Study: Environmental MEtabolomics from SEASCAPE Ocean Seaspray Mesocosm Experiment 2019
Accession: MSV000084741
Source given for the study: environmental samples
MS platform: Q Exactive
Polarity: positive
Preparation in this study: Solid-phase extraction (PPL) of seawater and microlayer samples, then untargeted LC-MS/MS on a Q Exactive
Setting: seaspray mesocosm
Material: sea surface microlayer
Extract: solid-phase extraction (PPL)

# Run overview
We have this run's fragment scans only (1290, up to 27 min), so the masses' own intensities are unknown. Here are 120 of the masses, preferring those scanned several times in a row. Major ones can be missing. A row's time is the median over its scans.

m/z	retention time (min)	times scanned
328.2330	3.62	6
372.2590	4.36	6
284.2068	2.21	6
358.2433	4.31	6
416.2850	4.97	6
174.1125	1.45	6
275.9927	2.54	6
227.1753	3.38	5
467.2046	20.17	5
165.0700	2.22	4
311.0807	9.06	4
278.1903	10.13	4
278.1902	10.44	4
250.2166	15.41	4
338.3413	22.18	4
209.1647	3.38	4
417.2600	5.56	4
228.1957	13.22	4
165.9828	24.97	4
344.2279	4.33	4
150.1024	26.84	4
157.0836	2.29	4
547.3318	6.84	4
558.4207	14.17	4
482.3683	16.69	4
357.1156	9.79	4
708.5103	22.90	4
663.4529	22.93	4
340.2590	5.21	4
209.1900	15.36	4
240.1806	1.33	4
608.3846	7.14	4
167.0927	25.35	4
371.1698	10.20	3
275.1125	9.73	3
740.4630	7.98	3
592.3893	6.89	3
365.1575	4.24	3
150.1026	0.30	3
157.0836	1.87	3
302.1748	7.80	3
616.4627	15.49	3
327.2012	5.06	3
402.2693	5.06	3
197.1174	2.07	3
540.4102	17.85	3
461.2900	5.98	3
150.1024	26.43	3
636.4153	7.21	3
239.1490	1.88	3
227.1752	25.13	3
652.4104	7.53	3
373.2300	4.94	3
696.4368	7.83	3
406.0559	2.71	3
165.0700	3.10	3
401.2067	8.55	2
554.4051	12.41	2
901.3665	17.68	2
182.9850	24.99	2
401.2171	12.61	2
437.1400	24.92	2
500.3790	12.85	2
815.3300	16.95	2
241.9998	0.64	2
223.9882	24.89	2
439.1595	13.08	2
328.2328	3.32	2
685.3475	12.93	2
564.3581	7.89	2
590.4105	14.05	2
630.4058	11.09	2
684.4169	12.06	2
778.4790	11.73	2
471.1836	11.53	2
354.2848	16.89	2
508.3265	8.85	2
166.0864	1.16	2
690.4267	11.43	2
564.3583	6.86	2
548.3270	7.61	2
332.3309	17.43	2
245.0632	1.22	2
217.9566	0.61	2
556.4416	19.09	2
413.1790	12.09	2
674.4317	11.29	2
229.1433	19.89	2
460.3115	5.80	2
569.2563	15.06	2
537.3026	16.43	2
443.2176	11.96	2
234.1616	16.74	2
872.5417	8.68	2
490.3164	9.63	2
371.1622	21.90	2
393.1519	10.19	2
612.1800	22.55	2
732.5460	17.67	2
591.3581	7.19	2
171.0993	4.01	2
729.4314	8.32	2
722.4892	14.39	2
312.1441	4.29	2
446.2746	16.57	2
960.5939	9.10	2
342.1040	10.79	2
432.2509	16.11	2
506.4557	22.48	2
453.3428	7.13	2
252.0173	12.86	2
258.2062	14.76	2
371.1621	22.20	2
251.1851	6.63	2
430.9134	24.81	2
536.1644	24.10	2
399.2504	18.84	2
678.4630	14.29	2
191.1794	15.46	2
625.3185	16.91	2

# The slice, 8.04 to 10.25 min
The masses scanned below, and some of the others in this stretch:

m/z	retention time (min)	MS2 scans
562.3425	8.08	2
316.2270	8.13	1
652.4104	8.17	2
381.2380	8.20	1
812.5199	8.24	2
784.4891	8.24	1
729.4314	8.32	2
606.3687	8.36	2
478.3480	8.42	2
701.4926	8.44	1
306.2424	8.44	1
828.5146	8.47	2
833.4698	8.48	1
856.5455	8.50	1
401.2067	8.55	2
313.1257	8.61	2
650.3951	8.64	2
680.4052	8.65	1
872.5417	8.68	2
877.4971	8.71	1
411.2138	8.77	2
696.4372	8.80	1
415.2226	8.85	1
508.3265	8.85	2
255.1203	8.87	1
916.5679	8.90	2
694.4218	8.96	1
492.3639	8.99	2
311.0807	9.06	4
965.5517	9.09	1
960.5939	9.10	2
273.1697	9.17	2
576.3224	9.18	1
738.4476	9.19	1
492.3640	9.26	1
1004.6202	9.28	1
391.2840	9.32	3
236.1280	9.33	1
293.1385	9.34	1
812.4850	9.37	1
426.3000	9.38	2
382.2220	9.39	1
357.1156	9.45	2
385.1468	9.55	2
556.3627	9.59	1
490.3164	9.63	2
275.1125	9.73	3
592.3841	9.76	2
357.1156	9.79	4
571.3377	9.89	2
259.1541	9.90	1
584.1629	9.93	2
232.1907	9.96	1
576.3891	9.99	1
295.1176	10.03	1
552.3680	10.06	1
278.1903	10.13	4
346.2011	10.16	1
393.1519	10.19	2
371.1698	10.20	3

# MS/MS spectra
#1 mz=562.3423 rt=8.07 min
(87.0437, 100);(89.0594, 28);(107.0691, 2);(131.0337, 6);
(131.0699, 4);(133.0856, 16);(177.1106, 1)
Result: Fragments: 133.0856 C6H13O3+, 131.0337 C5H7O4+, 89.0594 C4H9O2+, 87.0437 C4H7O2+. Ion C24H52NO13+, likely [M+NH4]+ of C24H48O13; structure open. Likely class: Organooxygen compounds.
Candidates for C24H48O13 [M+NH4]+, with the chance of each: CC(=O)OCCOCCOCCOCCOCCOCCOCCOCCOCCOCCOCCO (in silico) 22%; none of these 78%

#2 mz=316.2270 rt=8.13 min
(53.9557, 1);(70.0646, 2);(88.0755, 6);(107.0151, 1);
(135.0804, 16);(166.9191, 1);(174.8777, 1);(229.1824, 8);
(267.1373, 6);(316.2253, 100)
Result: Composition C20H30NO2+; not identified further.

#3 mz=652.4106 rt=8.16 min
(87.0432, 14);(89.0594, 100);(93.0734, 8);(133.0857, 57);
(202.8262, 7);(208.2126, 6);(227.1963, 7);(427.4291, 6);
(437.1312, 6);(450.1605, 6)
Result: Composition C28H62NO15+; not identified further. This ion alone may not settle the call.

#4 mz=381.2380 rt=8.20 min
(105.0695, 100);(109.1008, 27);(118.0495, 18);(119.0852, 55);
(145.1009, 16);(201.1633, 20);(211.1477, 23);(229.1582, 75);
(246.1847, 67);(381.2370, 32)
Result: Formula only (level 4): C20H32N2O5, [M+H]+.

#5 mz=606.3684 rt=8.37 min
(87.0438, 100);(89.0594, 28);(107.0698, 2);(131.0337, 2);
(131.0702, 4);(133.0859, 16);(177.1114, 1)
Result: Ion C26H56NO14+, likely [M+NH4]+ of C26H52O14; structure open. Likely class: Carboxylic acids and derivatives.
Candidates for C26H52O14 [M+NH4]+, with the chance of each: CC(=O)OCCOCCOCCOCCOCCOCCOCCOCCOCCOCCOCCOCCO (in silico) 23%; none of these 77%

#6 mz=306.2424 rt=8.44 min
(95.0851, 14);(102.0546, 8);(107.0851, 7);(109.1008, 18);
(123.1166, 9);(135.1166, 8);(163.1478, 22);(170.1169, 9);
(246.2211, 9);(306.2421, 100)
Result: Composition C19H32NO2+; not identified further.

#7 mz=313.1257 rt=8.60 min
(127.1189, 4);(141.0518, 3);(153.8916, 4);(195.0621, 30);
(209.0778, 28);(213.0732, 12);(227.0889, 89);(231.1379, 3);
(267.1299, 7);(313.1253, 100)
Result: Assigned ions: 227.0889 C9H16NaO5+, 213.0732 C8H14NaO5+, 209.0778 C9H14NaO4+, 195.0621 C8H12NaO4+. Ion C13H22NaO7+, likely [M+Na]+ of C13H22O7; structure open.
Candidates for C13H22O7 [M+Na]+, with the chance of each: COC(=O)CC(C)OC(=O)CC(C)OC(=O)CC(C)O 13%; none of these 87%

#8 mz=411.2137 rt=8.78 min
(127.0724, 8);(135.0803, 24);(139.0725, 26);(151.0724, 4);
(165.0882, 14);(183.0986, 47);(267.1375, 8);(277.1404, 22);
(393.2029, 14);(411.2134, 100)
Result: Assigned product ions: 277.1404 C12H17N6O2+, 183.0986 C6H11N6O+, 165.0882 C6H9N6+, 135.0803 C9H11O+. Ion C21H27N6O3+, likely [M+H]+ of C21H26N6O3; structure open. Likely class: Benzene and substituted derivatives.
Candidates for C21H26N6O3 [M+H]+, with the chance of each: CC(C)(c1ccc(O)cc1)c1ccc(OCC(O)CNc2nc(N)nc(N)n2)cc1 (in silico) 21%; none of these 79%

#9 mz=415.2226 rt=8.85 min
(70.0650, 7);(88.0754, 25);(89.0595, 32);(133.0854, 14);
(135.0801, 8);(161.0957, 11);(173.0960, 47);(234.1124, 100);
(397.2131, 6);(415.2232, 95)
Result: Ion C23H31N2O5+, likely [M+H]+ of C23H30N2O5; structure open.

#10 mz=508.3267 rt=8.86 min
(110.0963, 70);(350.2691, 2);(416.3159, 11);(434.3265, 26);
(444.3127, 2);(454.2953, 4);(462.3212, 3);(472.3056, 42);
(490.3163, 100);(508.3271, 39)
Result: Composition C28H46NO7+; not identified further.

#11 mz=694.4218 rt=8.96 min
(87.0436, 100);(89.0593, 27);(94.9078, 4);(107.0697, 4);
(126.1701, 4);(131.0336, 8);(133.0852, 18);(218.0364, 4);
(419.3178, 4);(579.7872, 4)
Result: Assigned ions: 133.0852 C6H13O3+, 89.0593 C4H9O2+, 87.0436 C4H7O2+. Ion C30H64NO16+, likely [M+NH4]+ of C30H60O16; structure open. Likely class: Organooxygen compounds.
Candidates for C30H60O16 [M+NH4]+, with the chance of each: CC(=O)OCCOCCOCCOCCOCCOCCOCCOCCOCCOCCOCCOCCOCCOCCO (in silico) 18%; none of these 82%

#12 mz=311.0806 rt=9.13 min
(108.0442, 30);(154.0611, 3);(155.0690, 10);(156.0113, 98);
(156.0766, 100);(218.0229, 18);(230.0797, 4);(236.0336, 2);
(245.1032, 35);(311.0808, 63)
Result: Assigned product ions: 245.1032 C12H13N4O2+, 218.0229 C6H8N3O4S+, 156.0766 C6H10N3O2+, 156.0113 C6H6NO2S+, 154.0611 C6H8N3O2+, 108.0442 C6H6NO+. Level 2: Sulfadimethoxine | C12H14N4O4S | [M+H]+ | COc1cc(NS(=O)(=O)c2ccc(N)cc2)nc(OC)n1. Compound class: Benzenoids > Benzene and substituted derivatives.

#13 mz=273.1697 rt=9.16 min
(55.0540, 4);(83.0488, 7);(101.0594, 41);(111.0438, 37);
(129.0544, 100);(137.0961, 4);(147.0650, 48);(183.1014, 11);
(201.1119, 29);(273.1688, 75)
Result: Composition C14H25O5+; not identified further.

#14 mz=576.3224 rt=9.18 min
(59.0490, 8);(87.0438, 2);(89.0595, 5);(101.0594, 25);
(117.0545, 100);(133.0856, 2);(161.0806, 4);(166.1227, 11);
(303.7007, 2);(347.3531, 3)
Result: [M+NH4]+ of C24H46O14; best candidate, uncertain: COC(=O)COCCOCCOCCOCCOCCOCCOCCOCCOCCOCC(=O)OC. Likely class: Carboxylic acids and derivatives.
Candidates for C24H46O14 [M+NH4]+, with the chance of each: COC(=O)COCCOCCOCCOCCOCCOCCOCCOCCOCCOCC(=O)OC 54%; O=C(O)CCOCCOCCOCCOCCOCCOCCOCCOCCOCCOCCC(=O)O 8%; none of these 38%

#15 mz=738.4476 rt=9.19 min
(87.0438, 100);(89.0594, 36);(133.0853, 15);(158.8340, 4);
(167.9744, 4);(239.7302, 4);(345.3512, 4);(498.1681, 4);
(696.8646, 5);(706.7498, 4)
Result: Ion C32H68NO17+, likely [M+NH4]+ of C32H64O17; structure open. Likely class: Organooxygen compounds.
Candidates for C32H64O17 [M+NH4]+, with the chance of each: CC(=O)OCCOCCOCCOCCOCCOCCOCCOCCOCCOCCOCCOCCOCCOCCOCCO 44%; none of these 56%

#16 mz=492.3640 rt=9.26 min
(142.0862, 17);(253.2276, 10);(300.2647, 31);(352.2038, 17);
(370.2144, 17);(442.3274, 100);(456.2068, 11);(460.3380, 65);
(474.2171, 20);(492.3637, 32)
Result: Precursor loses CH4O to 460.3380. Fragments with one fitting formula: 142.0862 C7H12NO2+.

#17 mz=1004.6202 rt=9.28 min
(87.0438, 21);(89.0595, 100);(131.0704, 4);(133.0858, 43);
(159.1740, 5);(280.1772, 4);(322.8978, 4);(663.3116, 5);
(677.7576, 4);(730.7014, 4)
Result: [M+NH4]+ of C44H90O23, probably OCCOCCOCCOCCOCCOCCOCCOCCOCCOCCOCCOCCOCCOCCOCCOCCOCCOCCOCCOCCOCCOCCO. Likely class: Organooxygen compounds.
Candidates for C44H90O23 [M+NH4]+, with the chance of each: OCCOCCOCCOCCOCCOCCOCCOCCOCCOCCOCCOCCOCCOCCOCCOCCOCCOCCOCCOCCOCCOCCO 72%; none of these 28%

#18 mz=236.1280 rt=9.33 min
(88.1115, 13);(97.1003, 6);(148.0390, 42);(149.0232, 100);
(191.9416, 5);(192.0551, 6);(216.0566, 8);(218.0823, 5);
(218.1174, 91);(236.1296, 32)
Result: Ion C13H18NO3+, likely [M+H]+ of C13H17NO3; structure open. Likely class: Benzene and substituted derivatives.
Candidates for C13H17NO3 [M+H]+, with the chance of each: 2-(2-methylbutylcarbamoyl)benzoic acid, CCC(C)CNC(=O)c1ccccc1C(=O)O 20%; 2-(3-methylbutylcarbamoyl)benzoic acid, CC(C)CCNC(=O)c1ccccc1C(=O)O 5%; none of these 75%

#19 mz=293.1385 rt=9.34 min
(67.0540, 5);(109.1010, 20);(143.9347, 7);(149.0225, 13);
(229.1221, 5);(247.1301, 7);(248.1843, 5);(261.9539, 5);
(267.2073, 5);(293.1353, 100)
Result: Precursor loses CH2O2 + H2O to 229.1221. Fragments with one fitting formula: 109.1010 C8H13+, 67.0540 C5H7+.

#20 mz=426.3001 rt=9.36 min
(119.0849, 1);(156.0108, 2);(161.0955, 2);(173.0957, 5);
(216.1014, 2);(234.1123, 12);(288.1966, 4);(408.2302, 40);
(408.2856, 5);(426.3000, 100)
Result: Tentative composition C27H40NO3+. A better scan would help confirm this.

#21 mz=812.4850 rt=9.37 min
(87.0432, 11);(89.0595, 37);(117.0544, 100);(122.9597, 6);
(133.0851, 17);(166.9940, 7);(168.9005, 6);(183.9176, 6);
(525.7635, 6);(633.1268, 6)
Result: [M+NH4]+ of C35H70O19; best candidate, uncertain: COC(=O)COCCOCCOCCOCCOCCOCCOCCOCCOCCOCCOCCOCCOCCOCCOCCOCCO. Likely class: Carboxylic acids and derivatives.
Candidates for C35H70O19 [M+NH4]+, with the chance of each: COC(=O)COCCOCCOCCOCCOCCOCCOCCOCCOCCOCCOCCOCCOCCOCCOCCOCCO 62%; O=C(O)CCOCCOCCOCCOCCOCCOCCOCCOCCOCCOCCOCCOCCOCCOCCOCCOCCO 4%; none of these 34%

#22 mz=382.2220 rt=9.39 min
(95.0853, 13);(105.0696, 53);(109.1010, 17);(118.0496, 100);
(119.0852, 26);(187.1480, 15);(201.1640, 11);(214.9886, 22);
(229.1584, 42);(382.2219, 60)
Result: Assigned ions: 229.1584 C16H21O+, 118.0496 C4H8NO3+, 105.0696 C8H9+. Tentative composition C20H32NO6+.

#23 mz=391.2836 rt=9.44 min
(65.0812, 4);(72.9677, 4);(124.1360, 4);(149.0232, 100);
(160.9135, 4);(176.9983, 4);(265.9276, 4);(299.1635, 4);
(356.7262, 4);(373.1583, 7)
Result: Tentatively Diisooctyl phthalate, CC(C)CCCCCOC(=O)c1ccccc1C(=O)OCCCCCC(C)C or a related isomer (C24H38O4, [M+H]+). Likely class: Benzene and substituted derivatives.

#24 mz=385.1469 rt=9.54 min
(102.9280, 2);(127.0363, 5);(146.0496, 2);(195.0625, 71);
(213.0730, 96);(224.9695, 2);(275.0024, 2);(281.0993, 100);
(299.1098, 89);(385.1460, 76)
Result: [M+Na]+ of C16H26O9, probably CC(O)CC(=O)OC(C)CC(=O)OC(C)CC(=O)OC(C)CC(=O)O. Likely class: Carboxylic acids and derivatives.
Candidates for C16H26O9 [M+Na]+, with the chance of each: CC(O)CC(=O)OC(C)CC(=O)OC(C)CC(=O)OC(C)CC(=O)O 78%; none of these 22%

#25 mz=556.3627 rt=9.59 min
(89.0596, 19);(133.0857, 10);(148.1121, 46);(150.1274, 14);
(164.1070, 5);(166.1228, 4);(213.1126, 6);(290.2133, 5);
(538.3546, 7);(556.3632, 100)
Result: Fragments with one fitting formula: 164.1070 C10H14NO+, 150.1274 C10H16N+, 148.1121 C10H14N+, 133.0857 C6H13O3+, 89.0596 C4H9O2+. Possible markers: 133.0857 (polyethylene glycol unit), 89.0596 (polyethylene glycol unit).

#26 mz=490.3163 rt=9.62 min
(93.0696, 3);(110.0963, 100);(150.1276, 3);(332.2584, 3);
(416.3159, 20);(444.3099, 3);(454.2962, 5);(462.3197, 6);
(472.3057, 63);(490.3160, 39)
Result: Composition C28H44NO6+; not identified further.

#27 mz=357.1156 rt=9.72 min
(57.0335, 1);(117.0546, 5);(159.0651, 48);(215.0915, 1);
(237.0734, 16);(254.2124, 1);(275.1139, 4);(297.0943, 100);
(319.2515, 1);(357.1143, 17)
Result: Ion C14H22NaO9+, likely [M+Na]+ of C14H22O9; structure open.
Candidates for C14H22O9 [M+Na]+, with the chance of each: [2-acetyloxy-3-(2,3-diacetyloxypropoxy)propyl] acetate, CC(=O)OCC(COCC(COC(C)=O)OC(C)=O)OC(C)=O 43%; CC(=O)OCC(COC(C)=O)OCC(COC(C)=O)OC(C)=O 13%; CC(=O)OCC(COC(C)=O)OC(COC(C)=O)COC(C)=O 9%; none of these 35%

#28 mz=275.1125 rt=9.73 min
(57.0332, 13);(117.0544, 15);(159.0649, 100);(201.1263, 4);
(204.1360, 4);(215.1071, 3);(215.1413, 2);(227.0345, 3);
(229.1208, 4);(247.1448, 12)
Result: Fragment formulas: 159.0649 C7H11O4+, 117.0544 C5H9O3+, 57.0332 C3H5O+. Tentative composition C12H19O7+.
Candidates for C12H18O7 [M+H]+, with the chance of each: 2,3-diacetyloxypropyl 4-oxopentanoate, CC(=O)CCC(=O)OCC(COC(C)=O)OC(C)=O 9%; CC(=O)CCC(=O)OC(COC(C)=O)COC(C)=O (in silico) 8%; none of these 83%

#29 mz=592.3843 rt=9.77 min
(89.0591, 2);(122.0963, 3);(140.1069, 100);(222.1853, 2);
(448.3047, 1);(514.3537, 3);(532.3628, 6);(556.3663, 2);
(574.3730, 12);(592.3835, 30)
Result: Peaks explained: 574.3730 C33H52NO7+, 532.3628 C31H50NO6+, 140.1069 C8H14NO+. Composition C33H54NO8+; not identified further.

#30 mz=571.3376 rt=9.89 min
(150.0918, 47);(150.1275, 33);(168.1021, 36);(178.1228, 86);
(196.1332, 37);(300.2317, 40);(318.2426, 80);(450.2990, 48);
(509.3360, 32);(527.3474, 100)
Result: Ion C32H47N2O7+, likely [M+H]+ of C32H46N2O7; structure open.

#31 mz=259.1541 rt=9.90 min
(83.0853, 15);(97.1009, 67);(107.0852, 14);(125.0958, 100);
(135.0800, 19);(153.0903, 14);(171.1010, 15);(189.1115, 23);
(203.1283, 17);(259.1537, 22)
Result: Assigned ions: 189.1115 C9H17O4+, 135.0800 C9H11O+, 125.0958 C8H13O+, 97.1009 C7H13+. Ion C13H23O5+, likely [M+H]+ of C13H22O5; structure open.
Candidates for C13H22O5 [M+H]+, with the chance of each: COC(=O)CCCCCCCC(=O)OCC1CO1 (in silico) 5%; 9-[(3-methyloxiran-2-yl)methoxy]-9-oxononanoic acid, CC1OC1COC(=O)CCCCCCCC(=O)O 4%; 10-(oxiran-2-ylmethoxy)-10-oxodecanoic acid, O=C(O)CCCCCCCCC(=O)OCC1CO1 3%; none of these 88%

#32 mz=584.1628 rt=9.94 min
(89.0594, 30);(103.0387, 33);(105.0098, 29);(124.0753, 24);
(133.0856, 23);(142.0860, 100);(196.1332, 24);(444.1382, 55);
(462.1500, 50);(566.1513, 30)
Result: Precursor loses H2O to 566.1513. Fragments with one fitting formula: 142.0860 C7H12NO2+, 133.0856 C6H13O3+, 124.0753 C7H10NO+, 103.0387 C4H7O3+, 89.0594 C4H9O2+. Possible markers: 133.0856 (polyethylene glycol unit), 89.0594 (polyethylene glycol unit).

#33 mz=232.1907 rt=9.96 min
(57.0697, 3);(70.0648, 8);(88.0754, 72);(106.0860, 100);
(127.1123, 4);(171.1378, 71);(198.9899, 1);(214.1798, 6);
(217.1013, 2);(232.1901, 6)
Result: Peaks explained: 171.1378 C10H19O2+, 106.0860 C4H12NO2+, 88.0754 C4H10NO+. Ion C12H26NO3+, likely [M+H]+ of C12H25NO3; structure open. Likely class: Fatty Acyls.
Candidates for C12H25NO3 [M+H]+, with the chance of each: N,N-bis(2-hydroxyethyl)octanamide, CCCCCCCC(=O)N(CCO)CCO 40%; 2-(2-hydroxyethylamino)ethyl octanoate, CCCCCCCC(=O)OCCNCCO 20%; none of these 40%

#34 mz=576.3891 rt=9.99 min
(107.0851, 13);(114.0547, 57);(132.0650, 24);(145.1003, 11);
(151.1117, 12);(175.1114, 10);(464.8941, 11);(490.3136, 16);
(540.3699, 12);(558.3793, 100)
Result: Composition C33H54NO7+; not identified further.

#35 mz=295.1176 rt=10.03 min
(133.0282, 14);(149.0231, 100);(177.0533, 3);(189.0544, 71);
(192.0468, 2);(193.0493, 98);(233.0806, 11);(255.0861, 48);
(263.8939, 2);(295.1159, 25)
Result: Composition C15H19O6+; not identified further. Likely class: Benzene and substituted derivatives.

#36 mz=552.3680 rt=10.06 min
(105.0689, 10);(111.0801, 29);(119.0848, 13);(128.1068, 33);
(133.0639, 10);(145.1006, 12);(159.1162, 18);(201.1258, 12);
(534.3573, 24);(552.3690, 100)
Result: Composition C34H50NO5+; not identified further.

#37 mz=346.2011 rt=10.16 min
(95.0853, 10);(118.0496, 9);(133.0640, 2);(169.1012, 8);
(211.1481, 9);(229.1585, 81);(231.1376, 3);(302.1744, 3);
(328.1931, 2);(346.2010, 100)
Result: Fragments: 229.1585 C16H21O+, 95.0853 C7H11+. Composition C20H28NO4+; not identified further.

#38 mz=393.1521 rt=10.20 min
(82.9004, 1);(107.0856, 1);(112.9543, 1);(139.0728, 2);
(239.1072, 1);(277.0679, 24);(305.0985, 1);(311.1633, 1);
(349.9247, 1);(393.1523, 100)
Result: Fragments: 277.0679 C12H14NaO6+, 239.1072 C16H15O2+, 139.0728 C6H12NaO2+. Composition C18H26NaO8+; not identified further.

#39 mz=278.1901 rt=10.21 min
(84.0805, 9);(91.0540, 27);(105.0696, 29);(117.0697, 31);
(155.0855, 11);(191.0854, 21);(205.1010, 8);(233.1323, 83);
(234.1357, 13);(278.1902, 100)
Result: Neutral formula C20H23N ([M+H]+); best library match Amitriptyline, SMILES CN(C)CCC=C1c2ccccc2CCc2ccccc21. Belongs to Dibenzocycloheptenes.

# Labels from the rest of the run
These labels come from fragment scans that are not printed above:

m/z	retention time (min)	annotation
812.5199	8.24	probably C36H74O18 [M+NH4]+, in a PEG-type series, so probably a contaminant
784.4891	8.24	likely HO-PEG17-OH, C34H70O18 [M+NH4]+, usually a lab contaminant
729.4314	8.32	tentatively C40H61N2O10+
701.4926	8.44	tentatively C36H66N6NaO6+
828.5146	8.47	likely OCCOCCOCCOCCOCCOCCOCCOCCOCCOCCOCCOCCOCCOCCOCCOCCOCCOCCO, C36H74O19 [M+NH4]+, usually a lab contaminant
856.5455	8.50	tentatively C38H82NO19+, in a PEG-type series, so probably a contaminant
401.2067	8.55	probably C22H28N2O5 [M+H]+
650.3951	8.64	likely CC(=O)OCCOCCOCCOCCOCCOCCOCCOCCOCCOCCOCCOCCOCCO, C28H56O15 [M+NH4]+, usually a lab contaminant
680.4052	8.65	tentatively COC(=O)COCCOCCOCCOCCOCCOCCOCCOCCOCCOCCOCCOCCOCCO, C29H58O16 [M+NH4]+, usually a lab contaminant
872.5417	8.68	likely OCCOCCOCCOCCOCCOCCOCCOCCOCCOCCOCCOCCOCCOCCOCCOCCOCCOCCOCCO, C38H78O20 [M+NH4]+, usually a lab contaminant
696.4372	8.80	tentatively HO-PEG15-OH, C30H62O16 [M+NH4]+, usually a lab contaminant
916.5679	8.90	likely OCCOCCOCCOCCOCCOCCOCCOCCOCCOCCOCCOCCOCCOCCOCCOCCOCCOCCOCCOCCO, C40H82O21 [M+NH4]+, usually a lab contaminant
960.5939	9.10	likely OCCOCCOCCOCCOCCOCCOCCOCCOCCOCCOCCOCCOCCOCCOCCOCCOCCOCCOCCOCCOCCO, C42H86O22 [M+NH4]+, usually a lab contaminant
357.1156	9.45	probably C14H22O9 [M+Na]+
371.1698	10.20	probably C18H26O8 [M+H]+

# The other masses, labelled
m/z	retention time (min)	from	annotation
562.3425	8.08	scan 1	probably C24H48O13 [M+NH4]+, in a PEG-type series, so probably a contaminant
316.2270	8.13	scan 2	C20H30NO2+
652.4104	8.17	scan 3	probably C28H62NO15+, in a PEG-type series, so probably a contaminant
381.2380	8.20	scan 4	probably C20H32N2O5 [M+H]+
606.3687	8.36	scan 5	probably C26H52O14 [M+NH4]+, in a PEG-type series, so probably a contaminant
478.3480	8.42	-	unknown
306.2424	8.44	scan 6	C19H32NO2+
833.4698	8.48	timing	probably [M+Na]+ of the molecule that gives 828.5146 (C36H74O19), usually a lab contaminant
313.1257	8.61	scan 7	probably C13H22O7 [M+Na]+
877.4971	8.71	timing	probably [M+Na]+ of the molecule that gives 872.5417 (C38H78O20), usually a lab contaminant
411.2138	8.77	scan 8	probably C21H26N6O3 [M+H]+
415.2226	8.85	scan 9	probably C23H30N2O5 [M+H]+
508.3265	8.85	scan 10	C28H46NO7+
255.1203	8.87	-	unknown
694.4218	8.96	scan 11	probably C30H60O16 [M+NH4]+, in a PEG-type series, so probably a contaminant
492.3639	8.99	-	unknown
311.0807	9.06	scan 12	putatively Sulfadimethoxine, C12H14N4O4S [M+H]+, often an added standard
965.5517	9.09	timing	probably [M+Na]+ of the molecule that gives 960.5939 (C42H86O22), usually a lab contaminant
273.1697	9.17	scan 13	C14H25O5+
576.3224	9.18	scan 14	tentatively COC(=O)COCCOCCOCCOCCOCCOCCOCCOCCOCCOCC(=O)OC, C24H46O14 [M+NH4]+, usually a lab contaminant
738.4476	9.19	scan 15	probably C32H64O17 [M+NH4]+, in a PEG-type series, so probably a contaminant
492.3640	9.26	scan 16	unknown
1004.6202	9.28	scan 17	likely OCCOCCOCCOCCOCCOCCOCCOCCOCCOCCOCCOCCOCCOCCOCCOCCOCCOCCOCCOCCOCCOCCO, C44H90O23 [M+NH4]+, usually a lab contaminant
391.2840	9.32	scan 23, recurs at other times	tentatively Diisooctyl phthalate or an isomer, C24H38O4 [M+H]+, usually a lab contaminant (perhaps background, or a peak's tail)
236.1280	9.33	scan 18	probably C13H17NO3 [M+H]+
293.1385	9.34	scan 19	unknown
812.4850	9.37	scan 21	tentatively COC(=O)COCCOCCOCCOCCOCCOCCOCCOCCOCCOCCOCCOCCOCCOCCOCCOCCO, C35H70O19 [M+NH4]+, usually a lab contaminant
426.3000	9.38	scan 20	tentatively C27H40NO3+
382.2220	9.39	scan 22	tentatively C20H32NO6+
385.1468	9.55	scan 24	likely CC(O)CC(=O)OC(C)CC(=O)OC(C)CC(=O)OC(C)CC(=O)O, C16H26O9 [M+Na]+
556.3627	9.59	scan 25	unknown
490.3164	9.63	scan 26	C28H44NO6+
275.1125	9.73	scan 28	tentatively C12H19O7+
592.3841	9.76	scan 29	C33H54NO8+
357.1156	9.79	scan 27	probably C14H22O9 [M+Na]+
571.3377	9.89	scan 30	probably C32H46N2O7 [M+H]+
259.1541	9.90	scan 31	probably C13H22O5 [M+H]+
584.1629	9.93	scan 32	unknown
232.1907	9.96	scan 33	probably C12H25NO3 [M+H]+
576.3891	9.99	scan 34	C33H54NO7+
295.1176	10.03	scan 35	C15H19O6+
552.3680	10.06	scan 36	C34H50NO5+
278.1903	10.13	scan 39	putatively Amitriptyline, C20H23N [M+H]+
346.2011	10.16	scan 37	C20H28NO4+
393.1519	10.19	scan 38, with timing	probably [M+Na]+ of the molecule that gives 371.1698 (C18H26O8)

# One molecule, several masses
- At 8.47 min, 2 masses probably come from one molecule, likely OCCOCCOCCOCCOCCOCCOCCOCCOCCOCCOCCOCCOCCOCCOCCOCCOCCOCCO (C36H74O19), usually a lab contaminant: 828.5146 [M+NH4]+ and 833.4698 [M+Na]+.
- At 8.68 min, 2 masses probably come from one molecule, likely OCCOCCOCCOCCOCCOCCOCCOCCOCCOCCOCCOCCOCCOCCOCCOCCOCCOCCOCCO (C38H78O20), usually a lab contaminant: 872.5417 [M+NH4]+ and 877.4971 [M+Na]+.
- At 9.10 min, 2 masses probably come from one molecule, likely OCCOCCOCCOCCOCCOCCOCCOCCOCCOCCOCCOCCOCCOCCOCCOCCOCCOCCOCCOCCOCCO (C42H86O22), usually a lab contaminant: 960.5939 [M+NH4]+ and 965.5517 [M+Na]+.
- At 10.20 min, 2 masses probably come from one molecule, C18H26O8: 371.1698 [M+H]+ and 393.1519 [M+Na]+.